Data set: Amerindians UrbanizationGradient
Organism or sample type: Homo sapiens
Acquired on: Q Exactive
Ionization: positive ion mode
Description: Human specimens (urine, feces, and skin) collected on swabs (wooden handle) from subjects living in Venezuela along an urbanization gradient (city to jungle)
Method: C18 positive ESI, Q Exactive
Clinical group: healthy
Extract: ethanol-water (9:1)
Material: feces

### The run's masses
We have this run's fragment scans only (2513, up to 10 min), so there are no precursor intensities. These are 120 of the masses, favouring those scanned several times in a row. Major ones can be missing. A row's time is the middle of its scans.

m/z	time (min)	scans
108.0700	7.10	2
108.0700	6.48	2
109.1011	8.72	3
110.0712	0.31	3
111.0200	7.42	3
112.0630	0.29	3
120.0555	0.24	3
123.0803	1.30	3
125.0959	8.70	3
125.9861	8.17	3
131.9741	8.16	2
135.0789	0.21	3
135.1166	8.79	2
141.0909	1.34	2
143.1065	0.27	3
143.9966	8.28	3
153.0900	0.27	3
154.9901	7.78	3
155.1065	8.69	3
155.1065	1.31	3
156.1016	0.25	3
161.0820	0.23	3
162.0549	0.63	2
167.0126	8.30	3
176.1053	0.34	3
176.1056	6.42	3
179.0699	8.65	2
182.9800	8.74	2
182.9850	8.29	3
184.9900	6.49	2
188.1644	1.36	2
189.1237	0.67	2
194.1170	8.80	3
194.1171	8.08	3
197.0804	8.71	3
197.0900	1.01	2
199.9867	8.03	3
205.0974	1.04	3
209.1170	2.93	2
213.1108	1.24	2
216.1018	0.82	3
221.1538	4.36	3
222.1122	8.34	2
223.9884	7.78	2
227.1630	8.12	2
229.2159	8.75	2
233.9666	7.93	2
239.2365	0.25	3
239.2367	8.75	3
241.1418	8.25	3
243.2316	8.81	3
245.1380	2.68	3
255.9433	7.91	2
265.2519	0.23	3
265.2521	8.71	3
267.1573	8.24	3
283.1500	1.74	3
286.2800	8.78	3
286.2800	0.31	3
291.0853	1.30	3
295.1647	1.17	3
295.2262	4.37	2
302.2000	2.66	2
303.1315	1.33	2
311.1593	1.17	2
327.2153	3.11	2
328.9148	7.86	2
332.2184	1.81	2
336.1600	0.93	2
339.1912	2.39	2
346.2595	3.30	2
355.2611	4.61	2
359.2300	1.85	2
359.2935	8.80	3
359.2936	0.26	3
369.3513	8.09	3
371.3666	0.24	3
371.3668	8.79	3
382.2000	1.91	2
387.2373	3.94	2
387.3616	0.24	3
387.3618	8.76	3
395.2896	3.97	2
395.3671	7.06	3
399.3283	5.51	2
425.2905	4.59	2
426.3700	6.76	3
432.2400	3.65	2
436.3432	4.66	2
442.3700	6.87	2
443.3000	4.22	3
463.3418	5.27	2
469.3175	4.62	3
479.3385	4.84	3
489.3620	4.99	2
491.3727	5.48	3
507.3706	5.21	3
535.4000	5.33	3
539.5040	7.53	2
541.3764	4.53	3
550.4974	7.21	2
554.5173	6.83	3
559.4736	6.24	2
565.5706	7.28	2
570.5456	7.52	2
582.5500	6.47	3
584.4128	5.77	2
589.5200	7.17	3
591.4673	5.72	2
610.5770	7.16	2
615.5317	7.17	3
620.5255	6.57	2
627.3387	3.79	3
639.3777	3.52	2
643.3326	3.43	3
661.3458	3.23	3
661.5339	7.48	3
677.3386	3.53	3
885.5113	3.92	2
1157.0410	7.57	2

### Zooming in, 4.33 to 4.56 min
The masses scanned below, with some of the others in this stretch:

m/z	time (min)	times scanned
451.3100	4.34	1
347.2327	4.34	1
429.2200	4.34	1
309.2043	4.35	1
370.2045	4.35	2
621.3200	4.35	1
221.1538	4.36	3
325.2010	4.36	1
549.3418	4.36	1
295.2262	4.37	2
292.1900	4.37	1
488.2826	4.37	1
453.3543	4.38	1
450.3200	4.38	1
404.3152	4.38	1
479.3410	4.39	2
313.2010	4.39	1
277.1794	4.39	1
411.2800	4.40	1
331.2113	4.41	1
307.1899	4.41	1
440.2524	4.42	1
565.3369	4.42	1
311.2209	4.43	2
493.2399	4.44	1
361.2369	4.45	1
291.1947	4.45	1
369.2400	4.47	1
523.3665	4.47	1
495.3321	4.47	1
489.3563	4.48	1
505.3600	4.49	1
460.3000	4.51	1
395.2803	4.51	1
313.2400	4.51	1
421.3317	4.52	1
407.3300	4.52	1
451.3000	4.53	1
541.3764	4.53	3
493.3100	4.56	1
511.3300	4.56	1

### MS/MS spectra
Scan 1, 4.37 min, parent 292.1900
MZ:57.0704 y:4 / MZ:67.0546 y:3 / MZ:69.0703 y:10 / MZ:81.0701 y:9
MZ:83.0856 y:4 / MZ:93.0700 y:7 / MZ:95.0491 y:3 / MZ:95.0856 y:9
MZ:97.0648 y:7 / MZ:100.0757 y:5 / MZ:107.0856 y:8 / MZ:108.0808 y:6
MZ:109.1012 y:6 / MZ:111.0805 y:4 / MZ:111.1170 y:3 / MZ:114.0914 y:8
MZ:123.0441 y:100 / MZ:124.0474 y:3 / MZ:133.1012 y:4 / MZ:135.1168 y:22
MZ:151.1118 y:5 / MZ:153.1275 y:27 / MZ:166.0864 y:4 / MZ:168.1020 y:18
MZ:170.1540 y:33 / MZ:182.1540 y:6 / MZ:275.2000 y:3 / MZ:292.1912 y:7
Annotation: Tentatively N-[(3,4-dihydroxyphenyl)methyl]-8-methylnon-6-enamide, CC(C)C=CCCCCC(=O)NCc1ccc(O)c(O)c1 (C17H25NO3, [M+H]+).
Possible structures for C17H25NO3 [M+H]+ (probability): N-[(3,4-dihydroxyphenyl)methyl]-8-methylnon-6-enamide, CC(C)C=CCCCCC(=O)NCc1ccc(O)c(O)c1 0.59; other 0.41
Assigned peaks: 69.0703 = C5H9+; 81.0701 = C6H9+; 93.0700 = C7H9+; 95.0856 = C7H11+; 97.0648 = C6H9O+; 100.0757 = C5H10NO+; 107.0856 = C8H11+; 108.0808 = C7H10N+; 109.1012 = C8H13+; 114.0914 = C6H12NO+; 123.0441 = C7H7O2+; 151.1118 = C10H15O+; 153.1275 = C10H17O+; 168.1020 = C9H14NO2+; 170.1540 = C10H20NO+; 182.1540 = C11H20NO+; 292.1912 = C17H26NO3+ precursor

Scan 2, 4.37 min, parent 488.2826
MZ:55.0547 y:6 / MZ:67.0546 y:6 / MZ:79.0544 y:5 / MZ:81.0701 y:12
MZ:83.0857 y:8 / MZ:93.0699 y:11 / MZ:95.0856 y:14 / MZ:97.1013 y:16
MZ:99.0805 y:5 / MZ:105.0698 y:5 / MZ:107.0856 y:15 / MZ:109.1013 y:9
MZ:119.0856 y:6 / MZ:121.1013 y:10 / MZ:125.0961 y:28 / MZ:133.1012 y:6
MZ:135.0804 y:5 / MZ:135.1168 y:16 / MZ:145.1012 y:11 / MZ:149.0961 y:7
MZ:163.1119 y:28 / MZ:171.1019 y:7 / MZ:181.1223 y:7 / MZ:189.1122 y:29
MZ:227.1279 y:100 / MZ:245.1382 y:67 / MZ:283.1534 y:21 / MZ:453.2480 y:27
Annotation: Best ion formula, uncertain: C24H42NO9+. This ion alone may not settle the call.
Assigned peaks: 55.0547 = C4H7+; 67.0546 = C5H7+; 79.0544 = C6H7+; 81.0701 = C6H9+; 83.0857 = C6H11+; 93.0699 = C7H9+; 95.0856 = C7H11+; 97.1013 = C7H13+; 99.0805 = C6H11O+; 105.0698 = C8H9+; 107.0856 = C8H11+; 109.1013 = C8H13+; 119.0856 = C9H11+; 125.0961 = C8H13O+; 135.0804 = C9H11O+; 145.1012 = C11H13+; 149.0961 = C10H13O+; 163.1119 = C11H15O+; 171.1019 = C9H15O3+; 181.1223 = C11H17O2+; 189.1122 = C9H17O4+; 227.1279 = C12H19O4+; 245.1382 = C12H21O5+; 283.1534 = C15H23O5+; 453.2480 = C24H37O8+

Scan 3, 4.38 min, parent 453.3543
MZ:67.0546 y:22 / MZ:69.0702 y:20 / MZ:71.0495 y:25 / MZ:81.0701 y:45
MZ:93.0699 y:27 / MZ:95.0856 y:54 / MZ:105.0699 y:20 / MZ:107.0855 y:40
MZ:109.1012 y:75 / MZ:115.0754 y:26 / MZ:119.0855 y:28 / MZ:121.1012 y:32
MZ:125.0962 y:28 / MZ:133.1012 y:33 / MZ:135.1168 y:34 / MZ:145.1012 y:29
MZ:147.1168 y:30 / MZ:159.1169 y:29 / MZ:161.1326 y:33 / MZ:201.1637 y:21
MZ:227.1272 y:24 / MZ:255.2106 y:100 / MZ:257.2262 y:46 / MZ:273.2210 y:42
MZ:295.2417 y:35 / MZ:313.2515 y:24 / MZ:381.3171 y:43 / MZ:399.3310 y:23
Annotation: Ion C27H49O5+, likely [M+H]+ of C27H48O5; structure open.
Assigned peaks: 67.0546 = C5H7+; 69.0702 = C5H9+; 71.0495 = C4H7O+; 81.0701 = C6H9+; 93.0699 = C7H9+; 95.0856 = C7H11+; 105.0699 = C8H9+; 107.0855 = C8H11+; 109.1012 = C8H13+; 115.0754 = C6H11O2+; 119.0855 = C9H11+; 125.0962 = C8H13O+; 145.1012 = C11H13+; 147.1168 = C11H15+; 159.1169 = C12H15+; 161.1326 = C12H17+; 201.1637 = C15H21+; 227.1272 = C12H19O4+; 381.3171 = C27H41O+

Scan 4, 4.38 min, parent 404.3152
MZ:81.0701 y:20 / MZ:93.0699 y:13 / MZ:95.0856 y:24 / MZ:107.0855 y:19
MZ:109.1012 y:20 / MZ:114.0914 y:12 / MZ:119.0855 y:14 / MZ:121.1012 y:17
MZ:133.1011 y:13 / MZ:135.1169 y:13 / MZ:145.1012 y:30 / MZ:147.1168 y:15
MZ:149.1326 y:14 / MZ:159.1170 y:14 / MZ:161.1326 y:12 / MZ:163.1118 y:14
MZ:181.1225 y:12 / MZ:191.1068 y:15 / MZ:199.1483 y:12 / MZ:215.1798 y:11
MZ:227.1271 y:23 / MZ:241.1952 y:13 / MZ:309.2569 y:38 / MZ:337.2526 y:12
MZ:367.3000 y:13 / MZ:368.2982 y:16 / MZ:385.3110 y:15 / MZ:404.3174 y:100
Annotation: Ion C25H42NO3+, likely [M+H]+ of C25H41NO3; structure open.
Possible structures for C25H41NO3 [M+H]+ (probability): CNC(=O)CCC(C)C1CCC2C3CCC4CC(O)CCC4(C)C3CC(=O)C12C (in silico) 0.10; COC(=O)CCC(C)C1CCC2C3CCC4CC(N)CCC4(C)C3CC(=O)C12C 0.04; other 0.86
Assigned peaks: 81.0701 = C6H9+; 93.0699 = C7H9+; 95.0856 = C7H11+; 107.0855 = C8H11+; 109.1012 = C8H13+; 114.0914 = C6H12NO+; 119.0855 = C9H11+; 145.1012 = C11H13+; 147.1168 = C11H15+; 149.1326 = C11H17+; 159.1170 = C12H15+; 161.1326 = C12H17+; 163.1118 = C11H15O+; 181.1225 = C11H17O2+; 191.1068 = C12H15O2+; 199.1483 = C15H19+; 215.1798 = C16H23+; 241.1952 = C18H25+; 309.2569 = C23H33+; 337.2526 = C24H33O+; 404.3174 = C25H42NO3+ precursor

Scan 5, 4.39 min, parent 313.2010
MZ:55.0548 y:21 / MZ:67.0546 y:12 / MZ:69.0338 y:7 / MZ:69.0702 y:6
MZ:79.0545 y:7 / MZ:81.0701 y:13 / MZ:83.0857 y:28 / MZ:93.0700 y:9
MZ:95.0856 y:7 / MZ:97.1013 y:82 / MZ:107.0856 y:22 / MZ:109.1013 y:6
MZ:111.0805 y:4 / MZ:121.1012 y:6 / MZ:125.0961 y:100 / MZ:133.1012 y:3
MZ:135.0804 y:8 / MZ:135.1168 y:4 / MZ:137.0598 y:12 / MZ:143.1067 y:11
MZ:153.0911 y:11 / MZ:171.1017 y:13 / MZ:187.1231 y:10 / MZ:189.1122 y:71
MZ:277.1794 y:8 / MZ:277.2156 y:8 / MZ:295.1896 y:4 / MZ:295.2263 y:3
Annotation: Best ion formula, uncertain: C17H29O5+.
Assigned peaks: 55.0548 = C4H7+; 67.0546 = C5H7+; 69.0338 = C4H5O+; 69.0702 = C5H9+; 79.0545 = C6H7+; 81.0701 = C6H9+; 83.0857 = C6H11+; 93.0700 = C7H9+; 95.0856 = C7H11+; 97.1013 = C7H13+; 107.0856 = C8H11+; 109.1013 = C8H13+; 111.0805 = C7H11O+; 125.0961 = C8H13O+; 135.0804 = C9H11O+; 137.0598 = C8H9O2+; 143.1067 = C8H15O2+; 153.0911 = C9H13O2+; 171.1017 = C9H15O3+; 189.1122 = C9H17O4+; 277.1794 = C17H25O3+; 295.1896 = C17H27O4+

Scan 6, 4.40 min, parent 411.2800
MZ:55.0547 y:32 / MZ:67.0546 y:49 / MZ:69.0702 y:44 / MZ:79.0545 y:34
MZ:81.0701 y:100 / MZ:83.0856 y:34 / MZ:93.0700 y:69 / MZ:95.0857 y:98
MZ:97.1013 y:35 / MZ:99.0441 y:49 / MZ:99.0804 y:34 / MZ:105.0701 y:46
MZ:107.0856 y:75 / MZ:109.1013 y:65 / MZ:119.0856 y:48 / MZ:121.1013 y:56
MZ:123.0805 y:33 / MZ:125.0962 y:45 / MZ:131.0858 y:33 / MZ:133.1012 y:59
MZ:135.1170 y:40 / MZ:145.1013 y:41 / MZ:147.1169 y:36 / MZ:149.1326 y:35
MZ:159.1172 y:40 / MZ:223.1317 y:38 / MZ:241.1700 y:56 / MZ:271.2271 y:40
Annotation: Small ions: 159.1172 C12H15+, 149.1326 C11H17+, 147.1169 C11H15+, 145.1013 C11H13+, 131.0858 C10H11+, 119.0856 C9H11+, 109.1013 C8H13+, 107.0856 C8H11+, 105.0701 C8H9+, 97.1013 C7H13+, 95.0857 C7H11+, 93.0700 C7H9+, 83.0856 C6H11+, 81.0701 C6H9+, 79.0545 C6H7+, 69.0702 C5H9+, 67.0546 C5H7+, 55.0547 C4H7+.

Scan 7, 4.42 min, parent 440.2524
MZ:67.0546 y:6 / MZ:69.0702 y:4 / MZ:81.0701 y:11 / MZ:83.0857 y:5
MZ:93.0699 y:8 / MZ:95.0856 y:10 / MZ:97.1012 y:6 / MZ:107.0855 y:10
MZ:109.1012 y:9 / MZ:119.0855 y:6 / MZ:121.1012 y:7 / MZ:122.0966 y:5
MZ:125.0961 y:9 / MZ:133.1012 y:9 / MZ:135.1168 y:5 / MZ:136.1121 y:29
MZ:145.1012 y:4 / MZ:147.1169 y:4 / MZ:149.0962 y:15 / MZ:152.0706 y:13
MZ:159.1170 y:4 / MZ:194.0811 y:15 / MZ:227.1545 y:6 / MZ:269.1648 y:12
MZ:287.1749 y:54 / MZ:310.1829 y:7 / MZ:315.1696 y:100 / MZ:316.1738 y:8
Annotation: Best ion formula, uncertain: C25H34N3O4+. The call may need more than this one scan.
Assigned peaks: 67.0546 = C5H7+; 69.0702 = C5H9+; 81.0701 = C6H9+; 83.0857 = C6H11+; 93.0699 = C7H9+; 95.0856 = C7H11+; 97.1012 = C7H13+; 107.0855 = C8H11+; 109.1012 = C8H13+; 119.0855 = C9H11+; 122.0966 = C8H12N+; 125.0961 = C8H13O+; 136.1121 = C9H14N+; 145.1012 = C11H13+; 147.1169 = C11H15+; 149.0962 = C10H13O+; 152.0706 = C8H10NO2+; 159.1170 = C12H15+; 194.0811 = C10H12NO3+; 227.1545 = C15H19N2+; 269.1648 = C17H21N2O+; 287.1749 = C17H23N2O2+; 315.1696 = C18H23N2O3+

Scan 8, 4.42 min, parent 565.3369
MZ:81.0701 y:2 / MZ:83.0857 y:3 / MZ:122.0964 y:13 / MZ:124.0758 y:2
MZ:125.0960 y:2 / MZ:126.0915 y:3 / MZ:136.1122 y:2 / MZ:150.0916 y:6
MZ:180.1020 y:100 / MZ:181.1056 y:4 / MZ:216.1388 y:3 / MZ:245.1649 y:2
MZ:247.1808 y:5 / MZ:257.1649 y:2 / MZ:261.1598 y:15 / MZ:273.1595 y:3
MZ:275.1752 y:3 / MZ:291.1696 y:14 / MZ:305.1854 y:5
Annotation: Best ion formula, uncertain: C32H45N4O5+. This scan alone may not settle the call.
Assigned peaks: 122.0964 = C8H12N+; 150.0916 = C9H12NO+; 180.1020 = C10H14NO2+; 247.1808 = C15H23N2O+; 261.1598 = C15H21N2O2+; 291.1696 = C16H23N2O3+; 305.1854 = C17H25N2O3+

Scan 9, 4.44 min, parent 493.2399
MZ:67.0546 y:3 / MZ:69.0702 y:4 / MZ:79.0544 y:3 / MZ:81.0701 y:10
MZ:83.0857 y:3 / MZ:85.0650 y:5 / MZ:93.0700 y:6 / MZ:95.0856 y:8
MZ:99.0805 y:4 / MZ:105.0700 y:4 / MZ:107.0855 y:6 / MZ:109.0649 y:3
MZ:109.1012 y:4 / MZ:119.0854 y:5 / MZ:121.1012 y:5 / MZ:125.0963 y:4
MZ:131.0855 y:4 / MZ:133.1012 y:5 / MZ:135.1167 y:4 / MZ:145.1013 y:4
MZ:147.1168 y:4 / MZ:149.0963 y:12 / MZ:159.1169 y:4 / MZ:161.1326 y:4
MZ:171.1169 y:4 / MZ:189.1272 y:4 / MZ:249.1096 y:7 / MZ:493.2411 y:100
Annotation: Ion C24H38NaO9+, likely [M+Na]+ of C24H38O9; structure open.
Assigned peaks: 67.0546 = C5H7+; 69.0702 = C5H9+; 79.0544 = C6H7+; 81.0701 = C6H9+; 83.0857 = C6H11+; 85.0650 = C5H9O+; 93.0700 = C7H9+; 95.0856 = C7H11+; 99.0805 = C6H11O+; 105.0700 = C8H9+; 107.0855 = C8H11+; 109.0649 = C7H9O+; 109.1012 = C8H13+; 119.0854 = C9H11+; 125.0963 = C8H13O+; 131.0855 = C10H11+; 145.1013 = C11H13+; 147.1168 = C11H15+; 149.0963 = C10H13O+; 159.1169 = C12H15+; 161.1326 = C12H17+; 171.1169 = C13H15+; 189.1272 = C13H17O+; 249.1096 = C12H18NaO4+; 493.2411 = C24H38NaO9+ precursor

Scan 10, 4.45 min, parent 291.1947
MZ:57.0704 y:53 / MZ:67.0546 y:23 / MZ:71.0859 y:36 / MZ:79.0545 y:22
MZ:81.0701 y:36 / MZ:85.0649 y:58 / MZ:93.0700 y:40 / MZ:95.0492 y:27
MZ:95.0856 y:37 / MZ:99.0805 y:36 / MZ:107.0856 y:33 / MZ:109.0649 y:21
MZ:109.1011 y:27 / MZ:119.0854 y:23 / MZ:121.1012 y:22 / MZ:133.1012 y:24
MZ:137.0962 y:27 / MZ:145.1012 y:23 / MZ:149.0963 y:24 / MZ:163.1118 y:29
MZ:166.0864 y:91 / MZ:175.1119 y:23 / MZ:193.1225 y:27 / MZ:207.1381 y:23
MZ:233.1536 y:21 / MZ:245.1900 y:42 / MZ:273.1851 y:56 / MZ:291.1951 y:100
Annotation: Ion formula C18H27O3+; adduct and structure open.
Assigned peaks: 57.0704 = C4H9+; 67.0546 = C5H7+; 71.0859 = C5H11+; 79.0545 = C6H7+; 81.0701 = C6H9+; 85.0649 = C5H9O+; 93.0700 = C7H9+; 95.0492 = C6H7O+; 95.0856 = C7H11+; 99.0805 = C6H11O+; 107.0856 = C8H11+; 109.0649 = C7H9O+; 109.1011 = C8H13+; 119.0854 = C9H11+; 137.0962 = C9H13O+; 145.1012 = C11H13+; 149.0963 = C10H13O+; 163.1118 = C11H15O+; 175.1119 = C12H15O+; 193.1225 = C12H17O2+; 207.1381 = C13H19O2+; 233.1536 = C15H21O2+; 245.1900 = C17H25O+; 273.1851 = C18H25O2+; 291.1951 = C18H27O3+ precursor

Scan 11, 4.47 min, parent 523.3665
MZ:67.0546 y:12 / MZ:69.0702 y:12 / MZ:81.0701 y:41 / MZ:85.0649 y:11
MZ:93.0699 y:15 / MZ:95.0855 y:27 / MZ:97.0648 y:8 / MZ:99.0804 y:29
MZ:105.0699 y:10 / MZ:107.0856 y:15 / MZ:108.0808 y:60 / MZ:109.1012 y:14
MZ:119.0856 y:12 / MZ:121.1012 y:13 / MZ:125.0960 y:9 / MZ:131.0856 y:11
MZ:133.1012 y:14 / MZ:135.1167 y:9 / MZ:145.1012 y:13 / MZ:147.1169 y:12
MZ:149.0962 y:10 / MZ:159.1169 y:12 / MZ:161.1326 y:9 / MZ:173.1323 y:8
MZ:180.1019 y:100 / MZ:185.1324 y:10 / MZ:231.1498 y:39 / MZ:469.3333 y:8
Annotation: Small ions: 173.1323 C13H17+, 161.1326 C12H17+, 159.1169 C12H15+, 147.1169 C11H15+, 145.1012 C11H13+, 131.0856 C10H11+, 119.0856 C9H11+, 109.1012 C8H13+, 108.0808 C7H10N+, 107.0856 C8H11+, 105.0699 C8H9+, 95.0855 C7H11+, 93.0699 C7H9+, 81.0701 C6H9+, 69.0702 C5H9+, 67.0546 C5H7+.

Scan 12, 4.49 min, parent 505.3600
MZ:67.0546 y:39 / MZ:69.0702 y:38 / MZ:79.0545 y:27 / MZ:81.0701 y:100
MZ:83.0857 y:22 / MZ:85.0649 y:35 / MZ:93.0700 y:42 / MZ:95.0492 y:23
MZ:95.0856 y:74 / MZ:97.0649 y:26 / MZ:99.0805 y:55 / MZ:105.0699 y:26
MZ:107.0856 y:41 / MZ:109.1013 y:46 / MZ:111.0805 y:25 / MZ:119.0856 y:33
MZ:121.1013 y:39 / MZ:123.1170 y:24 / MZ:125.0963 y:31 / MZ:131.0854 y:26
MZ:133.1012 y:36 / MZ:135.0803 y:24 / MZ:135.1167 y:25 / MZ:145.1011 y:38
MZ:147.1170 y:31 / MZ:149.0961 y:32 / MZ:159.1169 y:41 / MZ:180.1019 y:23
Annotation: Small ions: 159.1169 C12H15+, 147.1170 C11H15+, 145.1011 C11H13+, 131.0854 C10H11+, 123.1170 C9H15+, 119.0856 C9H11+, 109.1013 C8H13+, 107.0856 C8H11+, 105.0699 C8H9+, 95.0856 C7H11+, 93.0700 C7H9+, 83.0857 C6H11+, 81.0701 C6H9+, 79.0545 C6H7+, 69.0702 C5H9+, 67.0546 C5H7+.

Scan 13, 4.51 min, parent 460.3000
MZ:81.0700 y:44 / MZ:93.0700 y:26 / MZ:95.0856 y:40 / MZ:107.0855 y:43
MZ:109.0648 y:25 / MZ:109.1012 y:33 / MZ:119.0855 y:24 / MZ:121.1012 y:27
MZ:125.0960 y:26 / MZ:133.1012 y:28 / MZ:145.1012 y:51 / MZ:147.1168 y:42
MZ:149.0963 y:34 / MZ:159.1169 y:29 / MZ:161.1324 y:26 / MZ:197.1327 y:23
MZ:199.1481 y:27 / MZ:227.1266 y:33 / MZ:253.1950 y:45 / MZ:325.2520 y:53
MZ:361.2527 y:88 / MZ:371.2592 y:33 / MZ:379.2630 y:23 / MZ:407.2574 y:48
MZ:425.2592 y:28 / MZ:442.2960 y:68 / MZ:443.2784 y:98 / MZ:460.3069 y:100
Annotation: Small ions: 161.1324 C12H17+, 159.1169 C12H15+, 147.1168 C11H15+, 145.1012 C11H13+, 119.0855 C9H11+, 109.1012 C8H13+, 107.0855 C8H11+, 95.0856 C7H11+, 93.0700 C7H9+, 81.0700 C6H9+.

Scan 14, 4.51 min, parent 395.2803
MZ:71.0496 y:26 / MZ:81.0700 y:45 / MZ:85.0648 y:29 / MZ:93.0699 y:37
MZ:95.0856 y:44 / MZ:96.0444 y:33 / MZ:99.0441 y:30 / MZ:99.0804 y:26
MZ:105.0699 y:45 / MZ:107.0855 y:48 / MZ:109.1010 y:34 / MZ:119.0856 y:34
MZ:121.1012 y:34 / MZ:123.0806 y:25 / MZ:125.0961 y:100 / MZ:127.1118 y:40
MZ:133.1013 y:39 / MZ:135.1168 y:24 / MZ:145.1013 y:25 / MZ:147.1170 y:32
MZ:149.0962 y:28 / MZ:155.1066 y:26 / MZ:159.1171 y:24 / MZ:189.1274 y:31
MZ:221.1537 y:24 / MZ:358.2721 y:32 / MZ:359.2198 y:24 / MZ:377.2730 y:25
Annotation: Best ion formula, uncertain: C23H39O5+. This ion alone may not settle the call.
Assigned peaks: 71.0496 = C4H7O+; 81.0700 = C6H9+; 85.0648 = C5H9O+; 93.0699 = C7H9+; 95.0856 = C7H11+; 99.0441 = C5H7O2+; 99.0804 = C6H11O+; 105.0699 = C8H9+; 107.0855 = C8H11+; 109.1010 = C8H13+; 119.0856 = C9H11+; 123.0806 = C8H11O+; 125.0961 = C8H13O+; 127.1118 = C8H15O+; 145.1013 = C11H13+; 147.1170 = C11H15+; 149.0962 = C10H13O+; 155.1066 = C9H15O2+; 159.1171 = C12H15+; 189.1274 = C13H17O+; 221.1537 = C14H21O2+

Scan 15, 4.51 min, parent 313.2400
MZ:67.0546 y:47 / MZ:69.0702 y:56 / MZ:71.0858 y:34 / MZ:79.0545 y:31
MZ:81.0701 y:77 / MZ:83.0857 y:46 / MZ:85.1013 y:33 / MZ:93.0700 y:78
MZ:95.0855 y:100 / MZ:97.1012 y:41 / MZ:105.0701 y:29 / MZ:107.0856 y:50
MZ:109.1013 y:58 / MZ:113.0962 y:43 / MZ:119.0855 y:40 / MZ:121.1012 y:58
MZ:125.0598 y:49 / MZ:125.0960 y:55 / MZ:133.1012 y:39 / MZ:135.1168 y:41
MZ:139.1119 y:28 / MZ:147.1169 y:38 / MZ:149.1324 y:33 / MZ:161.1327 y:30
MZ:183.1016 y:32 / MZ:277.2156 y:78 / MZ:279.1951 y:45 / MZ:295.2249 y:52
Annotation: Small ions: 149.1324 C11H17+, 109.1013 C8H13+, 107.0856 C8H11+, 105.0701 C8H9+, 97.1012 C7H13+, 95.0855 C7H11+, 93.0700 C7H9+, 85.1013 C6H13+, 83.0857 C6H11+, 81.0701 C6H9+, 79.0545 C6H7+, 71.0858 C5H11+, 69.0702 C5H9+, 67.0546 C5H7+.

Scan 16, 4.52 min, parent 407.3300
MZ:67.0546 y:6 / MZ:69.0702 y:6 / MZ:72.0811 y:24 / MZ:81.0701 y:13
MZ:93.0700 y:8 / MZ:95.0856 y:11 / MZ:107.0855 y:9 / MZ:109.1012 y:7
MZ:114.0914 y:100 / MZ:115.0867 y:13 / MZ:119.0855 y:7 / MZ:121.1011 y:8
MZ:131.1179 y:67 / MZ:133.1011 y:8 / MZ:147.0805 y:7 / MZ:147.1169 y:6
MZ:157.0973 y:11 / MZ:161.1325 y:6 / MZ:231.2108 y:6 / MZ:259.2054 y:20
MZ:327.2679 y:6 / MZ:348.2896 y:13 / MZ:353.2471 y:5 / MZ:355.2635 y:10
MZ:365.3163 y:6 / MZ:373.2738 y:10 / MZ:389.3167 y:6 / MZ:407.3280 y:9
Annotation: Ion C24H43N2O3+, likely [M+H]+ of C24H42N2O3; structure open.
Assigned peaks: 67.0546 = C5H7+; 69.0702 = C5H9+; 72.0811 = C4H10N+; 81.0701 = C6H9+; 93.0700 = C7H9+; 95.0856 = C7H11+; 107.0855 = C8H11+; 109.1012 = C8H13+; 114.0914 = C6H12NO+; 115.0867 = C5H11N2O+; 119.0855 = C9H11+; 131.1179 = C6H15N2O+; 147.0805 = C10H11O+; 147.1169 = C11H15+; 157.0973 = C7H13N2O2+; 161.1325 = C12H17+; 231.2108 = C17H27+; 259.2054 = C18H27O+; 327.2679 = C23H35O+; 348.2896 = C22H38NO2+; 365.3163 = C22H41N2O2+; 389.3167 = C24H41N2O2+; 407.3280 = C24H43N2O3+ precursor

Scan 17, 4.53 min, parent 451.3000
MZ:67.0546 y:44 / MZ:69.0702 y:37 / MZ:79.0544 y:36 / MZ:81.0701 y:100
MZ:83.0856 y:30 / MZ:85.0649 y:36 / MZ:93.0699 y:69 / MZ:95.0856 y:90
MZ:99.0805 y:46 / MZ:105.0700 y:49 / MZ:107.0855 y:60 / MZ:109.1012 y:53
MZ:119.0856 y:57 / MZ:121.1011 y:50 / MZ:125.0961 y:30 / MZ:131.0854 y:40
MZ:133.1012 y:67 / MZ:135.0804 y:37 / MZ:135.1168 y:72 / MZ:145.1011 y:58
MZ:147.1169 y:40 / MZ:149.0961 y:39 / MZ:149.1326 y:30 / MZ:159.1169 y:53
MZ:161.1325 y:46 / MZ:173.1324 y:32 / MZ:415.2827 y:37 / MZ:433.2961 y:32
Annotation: Small ions: 173.1324 C13H17+, 161.1325 C12H17+, 159.1169 C12H15+, 149.1326 C11H17+, 147.1169 C11H15+, 145.1011 C11H13+, 131.0854 C10H11+, 119.0856 C9H11+, 109.1012 C8H13+, 107.0855 C8H11+, 105.0700 C8H9+, 95.0856 C7H11+, 93.0699 C7H9+, 83.0856 C6H11+, 81.0701 C6H9+, 79.0544 C6H7+, 69.0702 C5H9+, 67.0546 C5H7+. Tentative formulas, best first: C33H39O+, score 0.17; C21H43N2O8+, score 0.11.

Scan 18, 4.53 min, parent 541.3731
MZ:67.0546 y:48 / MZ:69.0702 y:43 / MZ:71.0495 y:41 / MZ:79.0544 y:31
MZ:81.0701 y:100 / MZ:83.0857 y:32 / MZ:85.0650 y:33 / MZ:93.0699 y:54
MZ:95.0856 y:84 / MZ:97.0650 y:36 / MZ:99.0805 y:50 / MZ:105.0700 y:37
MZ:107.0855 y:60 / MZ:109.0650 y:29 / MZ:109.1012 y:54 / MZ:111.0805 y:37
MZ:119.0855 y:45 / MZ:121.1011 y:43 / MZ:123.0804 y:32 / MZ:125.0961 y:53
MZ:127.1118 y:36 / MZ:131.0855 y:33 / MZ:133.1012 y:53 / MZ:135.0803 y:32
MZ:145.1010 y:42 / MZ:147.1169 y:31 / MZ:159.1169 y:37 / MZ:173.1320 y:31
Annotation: Small ions: 159.1169 C12H15+, 147.1169 C11H15+, 145.1010 C11H13+, 131.0855 C10H11+, 119.0855 C9H11+, 109.1012 C8H13+, 107.0855 C8H11+, 105.0700 C8H9+, 95.0856 C7H11+, 93.0699 C7H9+, 83.0857 C6H11+, 81.0701 C6H9+, 79.0544 C6H7+, 69.0702 C5H9+, 67.0546 C5H7+. Tentative formulas, best first: C30H53O8+, score 0.45.

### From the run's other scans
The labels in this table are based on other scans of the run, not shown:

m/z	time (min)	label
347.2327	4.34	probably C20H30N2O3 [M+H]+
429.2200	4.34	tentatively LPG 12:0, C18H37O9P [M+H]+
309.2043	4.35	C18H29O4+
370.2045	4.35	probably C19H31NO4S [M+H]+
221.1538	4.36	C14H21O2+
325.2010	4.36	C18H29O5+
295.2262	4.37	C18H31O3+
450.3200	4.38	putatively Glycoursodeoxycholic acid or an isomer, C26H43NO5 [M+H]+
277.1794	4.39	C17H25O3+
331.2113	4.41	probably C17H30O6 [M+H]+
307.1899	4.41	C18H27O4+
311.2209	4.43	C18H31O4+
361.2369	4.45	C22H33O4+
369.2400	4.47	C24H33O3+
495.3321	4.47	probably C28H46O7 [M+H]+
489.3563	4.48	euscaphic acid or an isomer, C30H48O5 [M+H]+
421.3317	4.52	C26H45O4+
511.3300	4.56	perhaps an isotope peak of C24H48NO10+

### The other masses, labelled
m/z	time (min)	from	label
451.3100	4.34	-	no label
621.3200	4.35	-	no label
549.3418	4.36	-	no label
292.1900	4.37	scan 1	tentatively N-[(3,4-dihydroxyphenyl)methyl]-8-methylnon-6-enamide, C17H25NO3 [M+H]+
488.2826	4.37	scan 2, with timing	probably [M+NH4]+ of the molecule that gives 493.2399 (C24H38O9)
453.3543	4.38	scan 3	probably C27H48O5 [M+H]+
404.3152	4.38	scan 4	probably C25H41NO3 [M+H]+
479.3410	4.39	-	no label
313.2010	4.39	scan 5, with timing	probably [M+H-H2O]+ of the molecule that gives 331.2113 (C17H30O6)
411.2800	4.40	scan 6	no label
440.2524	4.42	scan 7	tentatively C25H34N3O4+
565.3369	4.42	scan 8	tentatively C32H45N4O5+
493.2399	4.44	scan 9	probably C24H38O9 [M+Na]+
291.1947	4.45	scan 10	C18H27O3+
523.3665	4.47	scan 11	no label
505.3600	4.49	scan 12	no label
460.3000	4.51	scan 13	no label
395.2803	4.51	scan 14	tentatively C23H39O5+
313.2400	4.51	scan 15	no label
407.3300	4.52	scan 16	probably C24H42N2O3 [M+H]+
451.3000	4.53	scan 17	no label
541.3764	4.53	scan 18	no label
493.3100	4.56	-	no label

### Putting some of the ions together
- At 4.41 min, 2 masses probably come from one molecule, C17H30O6: 331.2113 [M+H]+ and 313.2010 [M+H-H2O]+.
- At 4.44 min, 2 masses probably come from one molecule, C24H38O9: 493.2399 [M+Na]+ and 488.2826 [M+NH4]+.